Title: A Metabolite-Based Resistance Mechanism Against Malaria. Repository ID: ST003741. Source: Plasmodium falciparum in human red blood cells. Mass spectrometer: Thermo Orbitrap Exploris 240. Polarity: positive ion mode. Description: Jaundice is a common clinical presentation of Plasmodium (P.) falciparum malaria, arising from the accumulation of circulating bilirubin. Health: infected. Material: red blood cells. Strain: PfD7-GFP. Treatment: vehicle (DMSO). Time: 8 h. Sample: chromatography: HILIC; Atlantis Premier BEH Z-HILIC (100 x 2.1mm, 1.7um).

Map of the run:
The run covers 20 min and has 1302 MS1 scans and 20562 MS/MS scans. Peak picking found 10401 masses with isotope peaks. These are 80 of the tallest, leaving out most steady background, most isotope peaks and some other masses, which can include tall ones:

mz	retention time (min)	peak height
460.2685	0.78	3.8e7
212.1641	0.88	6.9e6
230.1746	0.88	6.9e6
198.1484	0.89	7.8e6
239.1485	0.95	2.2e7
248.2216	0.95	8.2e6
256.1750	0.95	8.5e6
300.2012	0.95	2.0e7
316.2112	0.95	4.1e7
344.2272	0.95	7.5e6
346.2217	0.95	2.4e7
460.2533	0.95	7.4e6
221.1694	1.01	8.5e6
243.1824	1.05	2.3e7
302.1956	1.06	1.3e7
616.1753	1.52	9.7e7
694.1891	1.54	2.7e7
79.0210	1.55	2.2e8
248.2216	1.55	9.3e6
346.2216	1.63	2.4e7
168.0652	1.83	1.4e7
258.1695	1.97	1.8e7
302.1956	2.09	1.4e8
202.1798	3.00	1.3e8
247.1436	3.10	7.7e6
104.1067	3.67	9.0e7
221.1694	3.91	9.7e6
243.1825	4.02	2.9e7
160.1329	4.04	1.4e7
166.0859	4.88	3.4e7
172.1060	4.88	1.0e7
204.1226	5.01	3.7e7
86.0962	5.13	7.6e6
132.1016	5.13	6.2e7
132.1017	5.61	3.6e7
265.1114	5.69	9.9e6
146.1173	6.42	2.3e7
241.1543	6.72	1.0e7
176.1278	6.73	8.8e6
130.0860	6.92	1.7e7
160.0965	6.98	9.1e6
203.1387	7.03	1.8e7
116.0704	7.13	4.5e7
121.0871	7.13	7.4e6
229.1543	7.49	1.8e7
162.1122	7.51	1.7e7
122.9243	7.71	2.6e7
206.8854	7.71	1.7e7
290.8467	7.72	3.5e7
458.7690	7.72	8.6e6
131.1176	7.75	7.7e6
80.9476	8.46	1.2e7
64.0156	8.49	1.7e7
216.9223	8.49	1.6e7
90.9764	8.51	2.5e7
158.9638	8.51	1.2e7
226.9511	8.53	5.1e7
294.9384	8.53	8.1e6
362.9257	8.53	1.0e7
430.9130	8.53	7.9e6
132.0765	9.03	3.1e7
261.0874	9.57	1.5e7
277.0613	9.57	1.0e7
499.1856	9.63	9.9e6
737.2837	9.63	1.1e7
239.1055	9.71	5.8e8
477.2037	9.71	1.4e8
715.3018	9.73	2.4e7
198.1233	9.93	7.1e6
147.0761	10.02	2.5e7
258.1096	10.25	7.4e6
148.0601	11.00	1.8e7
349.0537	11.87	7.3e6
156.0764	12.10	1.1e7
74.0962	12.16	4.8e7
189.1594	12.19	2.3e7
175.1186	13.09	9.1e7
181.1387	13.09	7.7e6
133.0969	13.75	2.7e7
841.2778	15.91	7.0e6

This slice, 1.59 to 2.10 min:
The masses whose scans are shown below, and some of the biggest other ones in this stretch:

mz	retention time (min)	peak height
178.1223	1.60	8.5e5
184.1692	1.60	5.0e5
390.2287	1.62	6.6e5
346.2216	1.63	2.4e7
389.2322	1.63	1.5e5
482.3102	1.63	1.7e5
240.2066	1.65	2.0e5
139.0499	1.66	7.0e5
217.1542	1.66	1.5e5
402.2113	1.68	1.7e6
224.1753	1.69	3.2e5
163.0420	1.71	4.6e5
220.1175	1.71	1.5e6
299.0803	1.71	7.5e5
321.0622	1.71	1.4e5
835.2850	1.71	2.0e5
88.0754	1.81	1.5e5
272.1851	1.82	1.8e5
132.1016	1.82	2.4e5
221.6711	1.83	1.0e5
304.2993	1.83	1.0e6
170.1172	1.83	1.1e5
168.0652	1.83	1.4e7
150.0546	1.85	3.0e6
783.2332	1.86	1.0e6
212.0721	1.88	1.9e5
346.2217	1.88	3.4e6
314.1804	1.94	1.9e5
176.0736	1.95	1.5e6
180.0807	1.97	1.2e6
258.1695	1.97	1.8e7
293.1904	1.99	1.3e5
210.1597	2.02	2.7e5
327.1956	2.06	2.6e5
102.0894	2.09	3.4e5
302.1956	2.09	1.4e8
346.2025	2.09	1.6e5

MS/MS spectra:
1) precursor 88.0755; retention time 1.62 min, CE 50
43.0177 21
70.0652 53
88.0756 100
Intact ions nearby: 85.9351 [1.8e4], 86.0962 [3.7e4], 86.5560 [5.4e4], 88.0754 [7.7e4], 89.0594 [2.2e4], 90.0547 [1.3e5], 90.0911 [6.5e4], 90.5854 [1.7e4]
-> The ion is C4H10NO+. Possibly formed in the source.
Peaks:
  43.0177 C2H3O+ loss of C2H7N
  70.0652 C4H8N+ loss of H2O
  88.0756 precursor

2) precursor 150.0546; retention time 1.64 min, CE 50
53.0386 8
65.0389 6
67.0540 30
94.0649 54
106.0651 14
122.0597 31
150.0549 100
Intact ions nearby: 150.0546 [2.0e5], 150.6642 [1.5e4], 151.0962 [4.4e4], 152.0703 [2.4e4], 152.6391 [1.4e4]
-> The ion is C8H8NO2+.
Peaks:
  53.0386 C4H5+ loss of C4H3NO2
  65.0389 C5H5+ loss of C3H3NO2
  67.0540 C5H7+ loss of C3HNO2
  94.0649 C6H8N+ loss of C2O2
  106.0651 C7H8N+ loss of CO2
  122.0597 C7H8NO+ loss of CO
  150.0549 precursor

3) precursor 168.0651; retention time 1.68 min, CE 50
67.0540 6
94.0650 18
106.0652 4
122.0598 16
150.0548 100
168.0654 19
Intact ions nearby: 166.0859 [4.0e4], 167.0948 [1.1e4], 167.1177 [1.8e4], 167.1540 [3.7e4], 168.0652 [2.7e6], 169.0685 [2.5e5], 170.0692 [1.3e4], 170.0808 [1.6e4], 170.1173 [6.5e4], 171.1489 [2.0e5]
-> Ion C8H10NO3+, likely [M+H]+ of C8H9NO3; structure open.
Possible structures for C8H9NO3 [M+H]+ (probability):
  0.15 Pyridoxal, Cc1ncc(CO)c(C=O)c1O
  0.85 none of these
Peaks:
  67.0540 C5H7+ loss of C3H3NO3
  94.0650 C6H8N+ loss of C2H2O3
  106.0652 C7H8N+ loss of CH2O3
  122.0598 C7H8NO+ loss of CH2O2
  150.0548 C8H8NO2+ loss of H2O
  168.0654 precursor

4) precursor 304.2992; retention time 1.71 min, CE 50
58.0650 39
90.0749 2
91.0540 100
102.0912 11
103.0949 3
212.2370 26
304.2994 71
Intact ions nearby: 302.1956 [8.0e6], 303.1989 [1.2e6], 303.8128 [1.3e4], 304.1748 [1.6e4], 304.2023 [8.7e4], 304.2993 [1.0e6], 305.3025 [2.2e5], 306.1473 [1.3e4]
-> The ion is C21H38N+.
Peaks:
  58.0650 C3H8N+
  91.0540 C7H7+
  212.2370 C14H30N+ loss of C7H8
  304.2994 precursor

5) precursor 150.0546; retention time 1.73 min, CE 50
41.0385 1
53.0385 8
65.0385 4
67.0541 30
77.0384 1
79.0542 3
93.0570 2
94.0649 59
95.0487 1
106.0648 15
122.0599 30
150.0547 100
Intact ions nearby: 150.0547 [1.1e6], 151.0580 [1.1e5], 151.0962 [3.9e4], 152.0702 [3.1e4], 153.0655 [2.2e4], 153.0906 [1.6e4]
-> Comes out with scan 3, and together they fit one molecule, C8H9NO3, as [M+H]+ there and [M+H-H2O]+ here. That would make the ion C8H8NO2+.
Peaks:
  53.0385 C4H5+ loss of C4H3NO2
  65.0385 C5H5+ loss of C3H3NO2
  67.0541 C5H7+ loss of C3HNO2
  79.0542 C6H7+ loss of C2HNO2
  94.0649 C6H8N+ loss of C2O2
  106.0648 C7H8N+ loss of CO2
  122.0599 C7H8NO+ loss of CO
  150.0547 precursor

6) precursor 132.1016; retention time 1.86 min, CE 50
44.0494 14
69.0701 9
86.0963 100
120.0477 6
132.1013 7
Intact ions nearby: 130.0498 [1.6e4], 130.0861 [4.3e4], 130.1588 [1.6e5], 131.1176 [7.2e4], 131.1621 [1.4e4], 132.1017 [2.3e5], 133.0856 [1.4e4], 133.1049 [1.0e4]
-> Likely Leucine, CC(C)CC(N)C(=O)O or a close isomer (C6H13NO2, [M+H]+).
Peaks:
  44.0494 C2H6N+ loss of C4H8O2
  69.0701 C5H9+ loss of CH5NO2
  86.0963 C5H12N+ loss of CH2O2
  132.1013 precursor

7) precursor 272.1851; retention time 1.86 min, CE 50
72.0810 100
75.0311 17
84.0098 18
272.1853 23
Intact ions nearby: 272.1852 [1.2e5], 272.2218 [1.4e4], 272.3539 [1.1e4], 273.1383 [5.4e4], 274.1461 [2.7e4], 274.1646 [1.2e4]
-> Best ion formula, uncertain: C14H26NO4+.
Peaks:
  72.0810 C4H10N+
  272.1853 precursor

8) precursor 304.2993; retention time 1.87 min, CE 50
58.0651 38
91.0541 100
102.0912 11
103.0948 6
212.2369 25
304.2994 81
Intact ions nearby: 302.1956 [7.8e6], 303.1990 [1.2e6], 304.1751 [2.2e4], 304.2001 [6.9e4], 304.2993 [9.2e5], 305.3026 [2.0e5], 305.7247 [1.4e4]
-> The ion is C21H38N+.
Peaks:
  58.0651 C3H8N+
  91.0541 C7H7+
  212.2369 C14H30N+ loss of C7H8
  304.2994 precursor

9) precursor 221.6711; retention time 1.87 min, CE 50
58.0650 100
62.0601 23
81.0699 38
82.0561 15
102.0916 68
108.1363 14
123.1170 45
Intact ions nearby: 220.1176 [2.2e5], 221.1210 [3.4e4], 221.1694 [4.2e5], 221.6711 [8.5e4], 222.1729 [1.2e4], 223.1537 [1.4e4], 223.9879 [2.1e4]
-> No annotation.

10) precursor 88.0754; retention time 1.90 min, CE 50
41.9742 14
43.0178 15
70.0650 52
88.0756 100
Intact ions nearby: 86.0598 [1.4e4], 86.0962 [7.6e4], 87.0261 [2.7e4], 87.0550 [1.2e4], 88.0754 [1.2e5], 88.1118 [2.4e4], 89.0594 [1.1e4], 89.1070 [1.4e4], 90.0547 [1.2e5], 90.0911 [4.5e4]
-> The ion is C4H10NO+. Possibly formed in the source.
Peaks:
  43.0178 C2H3O+ loss of C2H7N
  70.0650 C4H8N+ loss of H2O
  88.0756 precursor

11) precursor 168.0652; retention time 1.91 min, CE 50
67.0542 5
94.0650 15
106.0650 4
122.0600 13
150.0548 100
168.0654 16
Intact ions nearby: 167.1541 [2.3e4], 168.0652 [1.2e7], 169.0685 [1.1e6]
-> Ion C8H10NO3+, likely [M+H]+ of C8H9NO3; structure open.
Possible structures for C8H9NO3 [M+H]+ (probability):
  0.15 Pyridoxal, Cc1ncc(CO)c(C=O)c1O
  0.85 none of these
Peaks:
  67.0542 C5H7+ loss of C3H3NO3
  94.0650 C6H8N+ loss of C2H2O3
  122.0600 C7H8NO+ loss of CH2O2
  150.0548 C8H8NO2+ loss of H2O
  168.0654 precursor

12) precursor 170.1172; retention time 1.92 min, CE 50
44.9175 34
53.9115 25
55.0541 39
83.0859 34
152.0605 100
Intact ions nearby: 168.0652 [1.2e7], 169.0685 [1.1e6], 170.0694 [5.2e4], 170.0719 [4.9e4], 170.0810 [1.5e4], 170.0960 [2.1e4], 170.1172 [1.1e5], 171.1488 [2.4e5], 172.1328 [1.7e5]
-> The ion is C9H16NO2+. Much of the strong signal is not assigned to this ion. The spectrum may be mixed.

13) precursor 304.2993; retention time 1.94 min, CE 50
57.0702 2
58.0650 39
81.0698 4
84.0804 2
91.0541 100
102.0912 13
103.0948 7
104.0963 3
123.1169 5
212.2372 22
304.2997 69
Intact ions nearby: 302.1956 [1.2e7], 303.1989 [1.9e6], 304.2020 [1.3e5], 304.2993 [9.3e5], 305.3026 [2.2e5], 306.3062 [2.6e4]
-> The ion is C21H38N+.
Peaks:
  58.0650 C3H8N+
  91.0541 C7H7+
  123.1169 C9H15+ loss of C12H23N
  212.2372 C14H30N+ loss of C7H8
  304.2997 precursor

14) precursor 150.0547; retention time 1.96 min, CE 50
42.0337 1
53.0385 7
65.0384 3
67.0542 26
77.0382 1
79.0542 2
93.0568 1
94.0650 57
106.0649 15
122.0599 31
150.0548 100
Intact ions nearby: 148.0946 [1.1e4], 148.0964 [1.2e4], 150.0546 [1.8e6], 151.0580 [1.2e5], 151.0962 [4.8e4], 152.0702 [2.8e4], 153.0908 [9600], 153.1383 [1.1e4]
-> This mass peaks at the same time as that of scan 3, and together they fit one molecule, C8H9NO3, as [M+H]+ there and [M+H-H2O]+ here. So this ion is probably C8H8NO2+.
Peaks:
  53.0385 C4H5+ loss of C4H3NO2
  65.0384 C5H5+ loss of C3H3NO2
  67.0542 C5H7+ loss of C3HNO2
  94.0650 C6H8N+ loss of C2O2
  106.0649 C7H8N+ loss of CO2
  122.0599 C7H8NO+ loss of CO
  150.0548 precursor

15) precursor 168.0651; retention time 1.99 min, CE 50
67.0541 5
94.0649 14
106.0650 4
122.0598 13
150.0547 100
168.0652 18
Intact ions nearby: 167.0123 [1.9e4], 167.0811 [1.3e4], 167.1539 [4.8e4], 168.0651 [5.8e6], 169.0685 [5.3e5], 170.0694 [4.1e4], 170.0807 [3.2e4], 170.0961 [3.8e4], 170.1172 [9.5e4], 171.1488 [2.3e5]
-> Ion C8H10NO3+, likely [M+H]+ of C8H9NO3; structure open.
Possible structures for C8H9NO3 [M+H]+ (probability):
  0.15 Pyridoxal, Cc1ncc(CO)c(C=O)c1O
  0.85 none of these
Peaks:
  67.0541 C5H7+ loss of C3H3NO3
  94.0649 C6H8N+ loss of C2H2O3
  122.0598 C7H8NO+ loss of CH2O2
  150.0547 C8H8NO2+ loss of H2O
  168.0652 precursor

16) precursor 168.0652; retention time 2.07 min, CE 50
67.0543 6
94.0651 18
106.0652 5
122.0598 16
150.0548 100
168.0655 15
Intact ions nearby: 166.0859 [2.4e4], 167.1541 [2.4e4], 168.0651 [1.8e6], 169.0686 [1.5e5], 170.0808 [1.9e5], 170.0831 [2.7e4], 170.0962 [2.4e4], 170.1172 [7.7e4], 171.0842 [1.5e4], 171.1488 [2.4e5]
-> Ion C8H10NO3+, likely [M+H]+ of C8H9NO3; structure open.
Possible structures for C8H9NO3 [M+H]+ (probability):
  0.15 Pyridoxal, Cc1ncc(CO)c(C=O)c1O
  0.85 none of these
Peaks:
  67.0543 C5H7+ loss of C3H3NO3
  94.0651 C6H8N+ loss of C2H2O3
  106.0652 C7H8N+ loss of CH2O3
  122.0598 C7H8NO+ loss of CH2O2
  150.0548 C8H8NO2+ loss of H2O
  168.0655 precursor

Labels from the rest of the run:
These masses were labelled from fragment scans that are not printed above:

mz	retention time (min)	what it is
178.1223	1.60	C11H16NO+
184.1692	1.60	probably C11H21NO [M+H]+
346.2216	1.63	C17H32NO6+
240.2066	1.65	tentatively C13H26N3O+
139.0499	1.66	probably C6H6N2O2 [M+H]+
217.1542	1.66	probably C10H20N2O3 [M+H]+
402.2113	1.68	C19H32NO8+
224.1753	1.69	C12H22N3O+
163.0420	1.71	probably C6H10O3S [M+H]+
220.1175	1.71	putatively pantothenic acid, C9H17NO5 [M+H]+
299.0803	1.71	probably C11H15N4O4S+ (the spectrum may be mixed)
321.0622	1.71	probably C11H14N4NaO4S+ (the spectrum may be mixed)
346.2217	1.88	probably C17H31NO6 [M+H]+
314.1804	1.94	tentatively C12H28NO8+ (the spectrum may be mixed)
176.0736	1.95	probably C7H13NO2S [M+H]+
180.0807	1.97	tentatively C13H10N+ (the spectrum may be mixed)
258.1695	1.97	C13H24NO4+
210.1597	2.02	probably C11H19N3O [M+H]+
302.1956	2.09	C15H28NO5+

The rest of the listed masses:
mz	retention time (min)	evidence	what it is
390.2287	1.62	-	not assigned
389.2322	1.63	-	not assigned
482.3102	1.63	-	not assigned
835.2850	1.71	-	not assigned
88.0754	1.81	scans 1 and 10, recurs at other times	C4H10NO+ (perhaps background, or a peak's tail)
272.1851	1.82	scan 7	tentatively C14H26NO4+, in a PEG-type series, so probably a contaminant
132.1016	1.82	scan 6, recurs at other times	likely Leucine or an isomer, C6H13NO2 [M+H]+ (perhaps background, or a peak's tail)
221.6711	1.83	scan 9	not assigned
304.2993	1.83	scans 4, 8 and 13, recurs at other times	C21H38N+ (perhaps background, or a peak's tail)
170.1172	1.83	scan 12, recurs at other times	probably C9H16NO2+ (the spectrum may be mixed) (perhaps background, or a peak's tail)
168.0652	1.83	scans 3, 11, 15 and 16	probably C8H9NO3 [M+H]+
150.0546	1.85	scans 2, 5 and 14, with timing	probably [M+H-H2O]+ of the molecule that gives 168.0652 (C8H9NO3)
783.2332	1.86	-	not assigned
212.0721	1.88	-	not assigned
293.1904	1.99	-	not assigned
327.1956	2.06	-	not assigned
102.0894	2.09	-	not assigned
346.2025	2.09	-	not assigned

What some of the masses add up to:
- At 1.83 min, 2 masses probably come from one molecule, C8H9NO3: 168.0652 [M+H]+ and 150.0546 [M+H-H2O]+.